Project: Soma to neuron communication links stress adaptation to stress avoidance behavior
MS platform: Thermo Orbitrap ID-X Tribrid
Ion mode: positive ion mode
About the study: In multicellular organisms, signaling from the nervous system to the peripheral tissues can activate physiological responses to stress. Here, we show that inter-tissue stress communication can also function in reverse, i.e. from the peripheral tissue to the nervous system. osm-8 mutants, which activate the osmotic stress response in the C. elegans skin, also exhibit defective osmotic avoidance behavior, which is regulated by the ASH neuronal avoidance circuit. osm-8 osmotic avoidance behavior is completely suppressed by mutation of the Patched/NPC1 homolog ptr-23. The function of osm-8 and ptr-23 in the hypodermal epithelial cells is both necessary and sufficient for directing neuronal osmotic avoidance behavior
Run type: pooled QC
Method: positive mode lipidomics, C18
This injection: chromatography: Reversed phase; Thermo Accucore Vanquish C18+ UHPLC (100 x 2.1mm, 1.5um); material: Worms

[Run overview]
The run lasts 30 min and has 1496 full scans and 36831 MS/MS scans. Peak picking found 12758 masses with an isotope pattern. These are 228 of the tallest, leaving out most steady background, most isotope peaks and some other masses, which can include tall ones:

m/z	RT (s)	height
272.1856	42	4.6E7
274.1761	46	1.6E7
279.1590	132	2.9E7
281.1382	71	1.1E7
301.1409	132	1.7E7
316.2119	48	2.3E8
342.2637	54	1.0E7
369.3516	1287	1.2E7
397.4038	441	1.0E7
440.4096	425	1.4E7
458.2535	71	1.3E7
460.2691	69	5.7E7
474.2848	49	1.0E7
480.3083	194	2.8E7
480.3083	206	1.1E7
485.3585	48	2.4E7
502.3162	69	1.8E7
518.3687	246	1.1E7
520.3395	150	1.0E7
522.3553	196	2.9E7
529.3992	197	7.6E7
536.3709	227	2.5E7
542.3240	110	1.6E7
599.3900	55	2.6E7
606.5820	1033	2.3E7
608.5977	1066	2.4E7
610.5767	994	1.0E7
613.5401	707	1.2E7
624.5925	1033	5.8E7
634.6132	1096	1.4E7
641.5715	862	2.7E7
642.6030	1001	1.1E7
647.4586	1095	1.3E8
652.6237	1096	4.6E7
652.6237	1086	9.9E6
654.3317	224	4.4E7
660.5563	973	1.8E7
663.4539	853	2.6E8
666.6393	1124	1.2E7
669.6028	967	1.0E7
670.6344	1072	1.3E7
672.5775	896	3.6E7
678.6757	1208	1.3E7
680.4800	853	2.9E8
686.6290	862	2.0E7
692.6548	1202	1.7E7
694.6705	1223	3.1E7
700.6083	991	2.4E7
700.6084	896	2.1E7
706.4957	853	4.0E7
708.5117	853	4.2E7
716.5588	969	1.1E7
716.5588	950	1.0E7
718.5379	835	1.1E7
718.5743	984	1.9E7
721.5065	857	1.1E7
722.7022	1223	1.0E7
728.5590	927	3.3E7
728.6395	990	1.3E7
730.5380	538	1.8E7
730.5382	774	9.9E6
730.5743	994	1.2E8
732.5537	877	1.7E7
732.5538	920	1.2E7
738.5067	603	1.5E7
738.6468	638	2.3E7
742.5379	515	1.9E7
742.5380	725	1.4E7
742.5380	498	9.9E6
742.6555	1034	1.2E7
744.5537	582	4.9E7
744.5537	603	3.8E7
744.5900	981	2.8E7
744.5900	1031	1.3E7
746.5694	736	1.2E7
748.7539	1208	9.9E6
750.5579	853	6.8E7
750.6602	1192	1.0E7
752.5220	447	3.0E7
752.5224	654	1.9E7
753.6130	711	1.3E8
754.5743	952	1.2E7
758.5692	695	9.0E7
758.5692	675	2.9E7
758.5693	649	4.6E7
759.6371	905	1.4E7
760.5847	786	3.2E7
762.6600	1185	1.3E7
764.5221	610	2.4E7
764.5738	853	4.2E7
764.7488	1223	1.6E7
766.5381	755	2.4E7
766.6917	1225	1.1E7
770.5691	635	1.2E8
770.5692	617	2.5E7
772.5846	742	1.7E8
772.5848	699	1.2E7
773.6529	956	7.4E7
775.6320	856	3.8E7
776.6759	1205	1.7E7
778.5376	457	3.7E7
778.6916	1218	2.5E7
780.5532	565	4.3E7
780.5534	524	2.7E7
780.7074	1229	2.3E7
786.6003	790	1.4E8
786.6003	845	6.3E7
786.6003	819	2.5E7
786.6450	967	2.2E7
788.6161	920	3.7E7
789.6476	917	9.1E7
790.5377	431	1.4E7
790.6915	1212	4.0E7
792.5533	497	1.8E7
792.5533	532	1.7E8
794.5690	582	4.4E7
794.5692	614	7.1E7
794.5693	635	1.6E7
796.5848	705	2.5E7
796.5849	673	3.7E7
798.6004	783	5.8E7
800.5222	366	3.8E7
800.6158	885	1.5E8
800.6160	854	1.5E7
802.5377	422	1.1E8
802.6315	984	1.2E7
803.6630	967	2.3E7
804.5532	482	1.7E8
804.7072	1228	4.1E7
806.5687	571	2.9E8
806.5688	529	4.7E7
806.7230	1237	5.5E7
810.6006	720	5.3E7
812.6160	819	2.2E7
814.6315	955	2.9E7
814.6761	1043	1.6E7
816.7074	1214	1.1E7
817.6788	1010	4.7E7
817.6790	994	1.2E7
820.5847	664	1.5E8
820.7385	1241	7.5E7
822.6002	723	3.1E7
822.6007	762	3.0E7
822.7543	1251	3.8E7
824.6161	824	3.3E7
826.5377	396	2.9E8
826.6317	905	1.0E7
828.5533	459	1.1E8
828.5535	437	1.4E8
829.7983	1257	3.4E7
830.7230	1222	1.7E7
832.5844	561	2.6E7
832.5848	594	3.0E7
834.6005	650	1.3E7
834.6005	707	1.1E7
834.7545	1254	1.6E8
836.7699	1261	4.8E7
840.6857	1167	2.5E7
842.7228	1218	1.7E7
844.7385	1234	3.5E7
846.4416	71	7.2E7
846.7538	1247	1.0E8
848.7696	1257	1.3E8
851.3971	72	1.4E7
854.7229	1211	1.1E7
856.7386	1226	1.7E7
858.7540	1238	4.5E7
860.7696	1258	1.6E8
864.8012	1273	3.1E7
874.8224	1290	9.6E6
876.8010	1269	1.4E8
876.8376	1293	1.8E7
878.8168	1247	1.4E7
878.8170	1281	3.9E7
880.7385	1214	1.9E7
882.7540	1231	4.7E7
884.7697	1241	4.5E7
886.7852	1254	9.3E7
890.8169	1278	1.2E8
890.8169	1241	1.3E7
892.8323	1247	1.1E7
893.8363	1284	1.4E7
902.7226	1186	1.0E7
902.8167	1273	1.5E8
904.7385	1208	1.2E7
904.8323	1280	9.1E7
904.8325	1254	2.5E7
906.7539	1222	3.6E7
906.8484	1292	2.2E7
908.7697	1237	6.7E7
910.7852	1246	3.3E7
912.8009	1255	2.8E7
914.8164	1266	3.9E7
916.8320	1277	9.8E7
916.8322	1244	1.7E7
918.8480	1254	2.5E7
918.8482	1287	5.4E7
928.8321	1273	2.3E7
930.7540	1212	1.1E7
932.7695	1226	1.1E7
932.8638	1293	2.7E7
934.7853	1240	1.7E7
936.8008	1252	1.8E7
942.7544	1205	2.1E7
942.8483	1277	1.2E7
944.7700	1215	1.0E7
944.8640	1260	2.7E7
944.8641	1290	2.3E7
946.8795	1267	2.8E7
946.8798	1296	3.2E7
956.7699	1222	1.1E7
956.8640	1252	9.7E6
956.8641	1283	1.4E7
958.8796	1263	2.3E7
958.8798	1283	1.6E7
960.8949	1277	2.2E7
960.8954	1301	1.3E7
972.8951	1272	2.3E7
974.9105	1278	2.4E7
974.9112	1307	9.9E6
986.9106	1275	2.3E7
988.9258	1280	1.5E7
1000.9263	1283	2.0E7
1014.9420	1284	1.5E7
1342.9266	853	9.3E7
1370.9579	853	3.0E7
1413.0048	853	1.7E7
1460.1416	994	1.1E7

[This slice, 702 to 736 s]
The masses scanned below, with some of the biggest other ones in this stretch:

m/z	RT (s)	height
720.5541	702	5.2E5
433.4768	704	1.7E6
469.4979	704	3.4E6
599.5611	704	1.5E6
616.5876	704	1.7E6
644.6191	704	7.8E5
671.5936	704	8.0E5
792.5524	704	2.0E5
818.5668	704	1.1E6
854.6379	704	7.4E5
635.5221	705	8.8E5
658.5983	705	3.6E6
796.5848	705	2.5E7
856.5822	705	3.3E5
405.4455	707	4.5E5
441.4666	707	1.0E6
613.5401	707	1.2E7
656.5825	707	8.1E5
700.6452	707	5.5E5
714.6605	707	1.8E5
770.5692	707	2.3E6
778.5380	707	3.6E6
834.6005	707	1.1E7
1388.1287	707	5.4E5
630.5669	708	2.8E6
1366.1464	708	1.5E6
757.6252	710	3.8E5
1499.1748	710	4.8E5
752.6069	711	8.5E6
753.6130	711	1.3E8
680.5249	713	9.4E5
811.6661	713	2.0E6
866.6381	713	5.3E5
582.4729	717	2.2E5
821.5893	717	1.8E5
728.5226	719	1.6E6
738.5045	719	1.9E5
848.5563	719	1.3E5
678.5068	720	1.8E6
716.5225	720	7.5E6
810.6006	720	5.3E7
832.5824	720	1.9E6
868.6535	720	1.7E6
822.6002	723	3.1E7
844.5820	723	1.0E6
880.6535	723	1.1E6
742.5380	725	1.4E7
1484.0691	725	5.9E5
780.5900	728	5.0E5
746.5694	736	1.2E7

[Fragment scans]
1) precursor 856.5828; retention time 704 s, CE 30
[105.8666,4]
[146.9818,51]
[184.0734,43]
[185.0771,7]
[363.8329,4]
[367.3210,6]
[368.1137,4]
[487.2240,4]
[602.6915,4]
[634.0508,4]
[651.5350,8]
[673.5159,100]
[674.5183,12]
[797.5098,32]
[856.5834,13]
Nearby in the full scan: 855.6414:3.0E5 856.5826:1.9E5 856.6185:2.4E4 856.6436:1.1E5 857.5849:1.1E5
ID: C48H84NNaO8P+; most likely C48H84NO8P as [M+Na]+. No structure assigned. (p = 0.91).
Peak assignments: 146.9818: C2H5NaO4P+; 367.3210: C23H43O3+; 651.5350: C43H71O4+; 797.5098: C45H75NaO8P+ (C3H9N lost); 856.5834: C48H84NNaO8P+ precursor

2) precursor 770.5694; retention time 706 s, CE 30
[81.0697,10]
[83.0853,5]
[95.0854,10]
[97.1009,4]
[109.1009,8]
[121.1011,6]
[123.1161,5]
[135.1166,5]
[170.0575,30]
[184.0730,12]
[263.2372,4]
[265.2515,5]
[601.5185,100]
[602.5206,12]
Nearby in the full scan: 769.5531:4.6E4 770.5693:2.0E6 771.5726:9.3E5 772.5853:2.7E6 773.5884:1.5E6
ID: [M+H]+ of PE 38:3, C43H80NO8P. (p = 0.97).
Peak assignments: 81.0697: C6H9+; 83.0853: C6H11+; 95.0854: C7H11+; 97.1009: C7H13+; 109.1009: C8H13+; 121.1011: C9H13+; 123.1161: C9H15+; 135.1166: C10H15+; 170.0575: C4H13NO4P+; 184.0730: C5H15NO4P+; 265.2515: C18H33O+; 601.5185: C39H69O4+

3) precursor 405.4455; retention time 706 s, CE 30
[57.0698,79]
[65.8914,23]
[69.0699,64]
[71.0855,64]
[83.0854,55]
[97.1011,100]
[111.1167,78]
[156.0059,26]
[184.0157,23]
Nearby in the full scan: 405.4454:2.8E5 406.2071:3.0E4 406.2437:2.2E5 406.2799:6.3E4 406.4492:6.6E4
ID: Ranked ion formulas (unconfirmed): C29H57+ 0.92. Under C29H57+: peaks explained: 111.1167 C8H15+, 97.1011 C7H13+, 83.0854 C6H11+, 71.0855 C5H11+, 69.0699 C5H9+, 57.0698 C4H9+. The spectrum may be mixed.

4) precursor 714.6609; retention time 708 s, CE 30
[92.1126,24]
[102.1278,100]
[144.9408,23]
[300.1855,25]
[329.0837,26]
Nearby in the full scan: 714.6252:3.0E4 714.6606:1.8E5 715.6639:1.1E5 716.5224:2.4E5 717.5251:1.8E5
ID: By mass alone: 102.1278 C6H16N+. Ranked ion formulas (unconfirmed): C43H88NO6+ 0.46.

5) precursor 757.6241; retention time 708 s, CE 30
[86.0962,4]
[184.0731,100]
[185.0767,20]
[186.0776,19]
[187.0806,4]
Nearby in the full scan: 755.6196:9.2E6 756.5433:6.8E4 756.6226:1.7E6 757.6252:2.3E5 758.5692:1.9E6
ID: Fragments are those of a sphingomyelin. Mass fits SM 38:2;O2, C43H85N2O6P, as [M+H]+.
Peak assignments: 184.0731: C5H15NO4P+

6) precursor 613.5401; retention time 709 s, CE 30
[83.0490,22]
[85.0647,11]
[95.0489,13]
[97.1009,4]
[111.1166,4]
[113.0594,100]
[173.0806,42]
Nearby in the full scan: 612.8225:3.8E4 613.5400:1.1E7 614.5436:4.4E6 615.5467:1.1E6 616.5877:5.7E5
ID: C37H73O6+; most likely C37H72O6 as [M+H]+. No structure assigned. (p = 0.85).
Peak assignments: 83.0490: C5H7O+; 85.0647: C5H9O+; 95.0489: C6H7O+; 97.1009: C7H13+; 111.1166: C8H15+; 113.0594: C6H9O2+; 173.0806: C8H13O4+
Structure candidates for C37H72O6 [M+H]+, most likely first: CC(=O)OC1CC(O)C(OC(C)CCCCCCCCCCCCCCCCCCCCCCCCCC(C)O)OC1C (in silico) 10%; not listed 90%

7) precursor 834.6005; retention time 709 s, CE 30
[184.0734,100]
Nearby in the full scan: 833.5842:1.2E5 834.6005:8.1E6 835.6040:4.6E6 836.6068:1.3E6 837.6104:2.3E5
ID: [M+H]+ of PC 40:6, C48H84NO8P. (p = 0.98).
Peak assignments: 184.0734: C5H15NO4P+

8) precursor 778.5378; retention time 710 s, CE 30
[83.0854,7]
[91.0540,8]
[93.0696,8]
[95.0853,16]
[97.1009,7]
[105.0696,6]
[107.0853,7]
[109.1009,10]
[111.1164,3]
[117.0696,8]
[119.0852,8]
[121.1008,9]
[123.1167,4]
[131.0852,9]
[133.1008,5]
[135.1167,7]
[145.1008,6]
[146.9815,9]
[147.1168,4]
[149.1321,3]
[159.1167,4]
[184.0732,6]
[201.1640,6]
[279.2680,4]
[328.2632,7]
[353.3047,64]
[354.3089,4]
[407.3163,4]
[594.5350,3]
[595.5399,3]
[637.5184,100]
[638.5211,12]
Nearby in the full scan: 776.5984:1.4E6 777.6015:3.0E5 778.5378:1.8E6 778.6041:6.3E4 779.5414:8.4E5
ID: Composition C44H77NO8P+; not identified further. (p = 1.00).
Peak assignments: 83.0854: C6H11+; 91.0540: C7H7+; 93.0696: C7H9+; 95.0853: C7H11+; 97.1009: C7H13+; 105.0696: C8H9+; 107.0853: C8H11+; 109.1009: C8H13+; 117.0696: C9H9+; 119.0852: C9H11+; 121.1008: C9H13+; 123.1167: C9H15+; 131.0852: C10H11+; 133.1008: C10H13+; 135.1167: C10H15+; 145.1008: C11H13+; 159.1167: C12H15+; 184.0732: C5H15NO4P+; 201.1640: C15H21+; 279.2680: C19H35O+; 328.2632: C22H34NO+; 353.3047: C22H41O3+; 637.5184: C42H69O4+

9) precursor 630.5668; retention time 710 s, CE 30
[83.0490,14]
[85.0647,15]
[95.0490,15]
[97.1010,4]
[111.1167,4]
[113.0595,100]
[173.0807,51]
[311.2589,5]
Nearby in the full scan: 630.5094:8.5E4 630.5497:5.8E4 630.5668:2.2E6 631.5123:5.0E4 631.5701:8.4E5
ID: Elutes with scan 6, and together they fit one molecule, C37H72O6, as [M+H]+ there and [M+NH4]+ here. So this ion is probably C37H76NO6+.
Peak assignments: 83.0490: C5H7O+; 85.0647: C5H9O+; 95.0490: C6H7O+; 97.1010: C7H13+; 111.1167: C8H15+; 113.0595: C6H9O2+; 173.0807: C8H13O4+
Structure candidates for C37H72O6 [M+NH4]+, most likely first: CC(=O)OC1CC(O)C(OC(C)CCCCCCCCCCCCCCCCCCCCCCCCCC(C)O)OC1C (in silico) 12%; not listed 88%

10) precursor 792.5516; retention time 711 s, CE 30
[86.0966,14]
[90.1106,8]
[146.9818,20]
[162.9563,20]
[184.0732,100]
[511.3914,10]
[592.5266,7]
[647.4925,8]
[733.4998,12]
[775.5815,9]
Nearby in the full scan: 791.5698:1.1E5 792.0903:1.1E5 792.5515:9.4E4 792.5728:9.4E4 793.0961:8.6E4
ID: Composition C43H80NNaO8P+; not identified further. This ion alone may not settle the call. (p = 0.98).
Peak assignments: 86.0966: C5H12N+; 146.9818: C2H5NaO4P+; 511.3914: C30H56O4P+; 592.5266: C35H71NNaO4+; 733.4998: C40H73NNaO7P+•

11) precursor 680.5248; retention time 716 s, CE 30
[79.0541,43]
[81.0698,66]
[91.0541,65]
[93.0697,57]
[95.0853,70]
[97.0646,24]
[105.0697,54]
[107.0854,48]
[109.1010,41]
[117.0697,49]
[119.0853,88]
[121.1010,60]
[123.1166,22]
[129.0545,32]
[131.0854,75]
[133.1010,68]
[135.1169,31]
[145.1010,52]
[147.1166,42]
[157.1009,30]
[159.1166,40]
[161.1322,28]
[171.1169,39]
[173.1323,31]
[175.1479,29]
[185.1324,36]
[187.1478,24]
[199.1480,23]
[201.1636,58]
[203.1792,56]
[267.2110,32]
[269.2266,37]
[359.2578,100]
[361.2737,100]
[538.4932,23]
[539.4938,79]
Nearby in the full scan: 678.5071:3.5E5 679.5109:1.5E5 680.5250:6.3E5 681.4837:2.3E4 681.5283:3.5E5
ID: Tentative composition C43H70NO5+.
Peak assignments: 79.0541: C6H7+; 81.0698: C6H9+; 91.0541: C7H7+; 93.0697: C7H9+; 95.0853: C7H11+; 97.0646: C6H9O+; 105.0697: C8H9+; 107.0854: C8H11+; 109.1010: C8H13+; 117.0697: C9H9+; 119.0853: C9H11+; 121.1010: C9H13+; 123.1166: C9H15+; 129.0545: C6H9O3+; 131.0854: C10H11+; 133.1010: C10H13+; 135.1169: C10H15+; 145.1010: C11H13+; 147.1166: C11H15+; 157.1009: C12H13+; 159.1166: C12H15+; 161.1322: C12H17+; 171.1169: C13H15+; 173.1323: C13H17+; 175.1479: C13H19+; 185.1324: C14H17+; 187.1478: C14H19+; 199.1480: C15H19+; 201.1636: C15H21+; 203.1792: C15H23+; 267.2110: C20H27+; 269.2266: C20H29+; 359.2578: C23H35O3+; 361.2737: C23H37O3+

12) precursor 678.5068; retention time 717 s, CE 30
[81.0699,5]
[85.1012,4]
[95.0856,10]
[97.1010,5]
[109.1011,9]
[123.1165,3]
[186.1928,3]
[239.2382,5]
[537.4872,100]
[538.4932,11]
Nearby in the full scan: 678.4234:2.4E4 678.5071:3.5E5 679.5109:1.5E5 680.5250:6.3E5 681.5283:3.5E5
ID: [M+H]+ of PE 31:0, C36H72NO8P (rule-based lipid annotation). Sum composition; the individual chains are not resolved.
Peak assignments: 81.0699: C6H9+; 85.1012: C6H13+; 95.0856: C7H11+; 97.1010: C7H13+; 109.1011: C8H13+; 537.4872: C34H65O4+

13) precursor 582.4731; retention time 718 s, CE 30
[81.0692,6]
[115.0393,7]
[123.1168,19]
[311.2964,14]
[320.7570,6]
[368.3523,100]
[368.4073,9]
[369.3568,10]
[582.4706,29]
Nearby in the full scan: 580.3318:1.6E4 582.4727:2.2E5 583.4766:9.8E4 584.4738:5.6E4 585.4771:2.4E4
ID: Composition C34H64NO6+; not identified further. (p = 0.93).
Peak assignments: 81.0692: C6H9+; 115.0393: C5H7O3+; 123.1168: C9H15+; 368.3523: C23H46NO2+; 582.4706: C34H64NO6+ precursor

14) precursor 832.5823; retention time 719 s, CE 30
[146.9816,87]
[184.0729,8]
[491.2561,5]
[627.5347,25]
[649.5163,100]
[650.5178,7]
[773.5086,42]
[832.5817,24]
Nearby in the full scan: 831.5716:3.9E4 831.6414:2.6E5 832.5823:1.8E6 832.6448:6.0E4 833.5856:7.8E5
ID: C46H84NNaO8P+; most likely C46H84NO8P as [M+Na]+. No structure assigned. (p = 0.94). Class: Glycerophospholipids.
Peak assignments: 146.9816: C2H5NaO4P+; 627.5347: C41H71O4+; 773.5086: C43H75NaO8P+ (C3H9N lost); 832.5817: C46H84NNaO8P+ precursor

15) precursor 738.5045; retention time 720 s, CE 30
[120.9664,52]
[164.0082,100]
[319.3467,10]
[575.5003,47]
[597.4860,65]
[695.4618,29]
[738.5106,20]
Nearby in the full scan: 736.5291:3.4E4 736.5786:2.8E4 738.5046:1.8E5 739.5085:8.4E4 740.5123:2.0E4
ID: C39H74NNaO8P+; most likely C39H74NO8P as [M+Na]+. No structure assigned. (p = 0.94).
Peak assignments: 164.0082: C2H8NNaO4P+; 575.5003: C35H68NaO4+; 695.4618: C37H69NaO8P+ (C2H5N lost); 738.5106: C39H74NNaO8P+ precursor

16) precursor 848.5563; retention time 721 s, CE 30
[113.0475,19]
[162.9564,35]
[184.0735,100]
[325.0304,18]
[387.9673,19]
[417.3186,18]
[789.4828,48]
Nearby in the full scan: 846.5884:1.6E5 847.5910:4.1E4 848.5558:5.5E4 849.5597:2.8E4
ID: [M+K]+ of PC 38:4, C46H84NO8P. This ion alone may not settle the call. (p = 0.90).
Peak assignments: 162.9564: C2H5KO4P+; 789.4828: C43H75KO8P+ (C3H9N lost)

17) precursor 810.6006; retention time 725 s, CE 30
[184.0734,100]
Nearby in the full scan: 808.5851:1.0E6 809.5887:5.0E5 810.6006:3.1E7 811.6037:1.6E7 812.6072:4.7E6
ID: Elutes with scan 16, and the two masses fit one molecule, C46H84NO8P, as [M+K]+ there and [M+H]+ here. [M+H]+ of PC 38:4, C46H84NO8P. (p = 0.98).
Peak assignments: 184.0734: C5H15NO4P+

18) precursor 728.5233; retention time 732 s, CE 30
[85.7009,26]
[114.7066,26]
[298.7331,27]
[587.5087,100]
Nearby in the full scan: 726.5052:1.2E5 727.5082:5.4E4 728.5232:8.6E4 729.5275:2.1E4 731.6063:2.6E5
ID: Composition C40H75NO8P+; not identified further. A better scan would help confirm this.

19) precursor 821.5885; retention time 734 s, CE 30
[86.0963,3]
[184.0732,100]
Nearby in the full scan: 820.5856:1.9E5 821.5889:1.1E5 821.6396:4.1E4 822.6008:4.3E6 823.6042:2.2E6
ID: Tentatively CCC=CCC=CCC=CCC=CCC=CCCCCCC(=O)OC(COC(=O)CCCCCCCCCC=CCCCCCC)COP(=O)(O)OCCN(C)C or a related isomer (C47H82NO8P, [M+H]+). What was isolated is the M+1 isotope of that ion. (p = 0.52)

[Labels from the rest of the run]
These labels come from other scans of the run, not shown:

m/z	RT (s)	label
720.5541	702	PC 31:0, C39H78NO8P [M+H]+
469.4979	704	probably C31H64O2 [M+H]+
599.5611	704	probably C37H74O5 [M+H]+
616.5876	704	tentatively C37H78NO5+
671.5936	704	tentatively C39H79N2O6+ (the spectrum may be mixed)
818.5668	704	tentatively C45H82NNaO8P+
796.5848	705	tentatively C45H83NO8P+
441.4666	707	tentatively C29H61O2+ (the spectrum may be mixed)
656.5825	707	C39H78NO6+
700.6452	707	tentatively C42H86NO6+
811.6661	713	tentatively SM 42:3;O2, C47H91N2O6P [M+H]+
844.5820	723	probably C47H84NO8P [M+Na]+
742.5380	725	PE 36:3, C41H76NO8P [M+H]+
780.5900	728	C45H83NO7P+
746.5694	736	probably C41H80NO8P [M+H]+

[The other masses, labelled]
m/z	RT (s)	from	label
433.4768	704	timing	probably [M+H-2H2O]+ of the molecule that gives 469.4979 (C31H64O2)
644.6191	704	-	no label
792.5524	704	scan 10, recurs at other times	probably C43H80NNaO8P+ (perhaps background, or a peak's tail)
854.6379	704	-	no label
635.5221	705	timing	probably [M+Na]+ of the molecule that gives 613.5401 (C37H72O6)
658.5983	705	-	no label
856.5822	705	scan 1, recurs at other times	probably C48H84NO8P [M+Na]+ (perhaps background, or a peak's tail)
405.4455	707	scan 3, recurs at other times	no label (perhaps background, or a peak's tail)
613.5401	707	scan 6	probably C37H72O6 [M+H]+
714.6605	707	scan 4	no label
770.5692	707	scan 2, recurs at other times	PE 38:3, C43H80NO8P [M+H]+ (perhaps background, or a peak's tail)
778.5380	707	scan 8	C44H77NO8P+
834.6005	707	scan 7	PC 40:6, C48H84NO8P [M+H]+
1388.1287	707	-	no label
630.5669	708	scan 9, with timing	probably [M+NH4]+ of the molecule that gives 613.5401 (C37H72O6)
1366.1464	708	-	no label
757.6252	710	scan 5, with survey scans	probably an isotope peak of 753.6130, and not the ion that its scan alone suggests
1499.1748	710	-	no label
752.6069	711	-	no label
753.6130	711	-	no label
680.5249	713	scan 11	tentatively C43H70NO5+
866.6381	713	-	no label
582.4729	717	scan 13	C34H64NO6+
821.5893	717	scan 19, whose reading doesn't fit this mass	no label
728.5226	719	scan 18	probably C40H75NO8P+
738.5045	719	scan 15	probably C39H74NO8P [M+Na]+
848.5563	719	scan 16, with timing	probably [M+K]+ of the molecule that gives 810.6006 (PC 38:4)
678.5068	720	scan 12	PE 31:0, C36H72NO8P [M+H]+
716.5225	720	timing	probably [M+H]+ of the molecule that gives 738.5045 (C39H74NO8P)
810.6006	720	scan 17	PC 38:4, C46H84NO8P [M+H]+
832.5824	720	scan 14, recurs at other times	probably C46H84NO8P [M+Na]+ (perhaps background, or a peak's tail)
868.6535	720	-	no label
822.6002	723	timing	probably [M+H]+ of the molecule that gives 844.5820 (C47H84NO8P)
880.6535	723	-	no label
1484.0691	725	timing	probably [2M+H]+ of the molecule that gives 742.5380 (PE 36:3)

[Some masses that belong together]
- At 704 s, 2 masses probably come from one molecule, C31H64O2: 469.4979 [M+H]+ and 433.4768 [M+H-2H2O]+.
- At 707 s, 3 masses probably come from one molecule, C37H72O6: 613.5401 [M+H]+, 635.5221 [M+Na]+ and 630.5669 [M+NH4]+.
- At 719 s, 2 masses probably come from one molecule, C39H74NO8P: 738.5045 [M+Na]+ and 716.5225 [M+H]+.
- At 720 s, 2 masses probably come from one molecule, PC 38:4 (C46H84NO8P): 810.6006 [M+H]+ and 848.5563 [M+K]+.
- At 723 s, 2 masses probably come from one molecule, C47H84NO8P: 844.5820 [M+Na]+ and 822.6002 [M+H]+.
- At 725 s, 2 masses probably come from one molecule, PE 36:3 (C41H76NO8P): 742.5380 [M+H]+ and 1484.0691 [2M+H]+.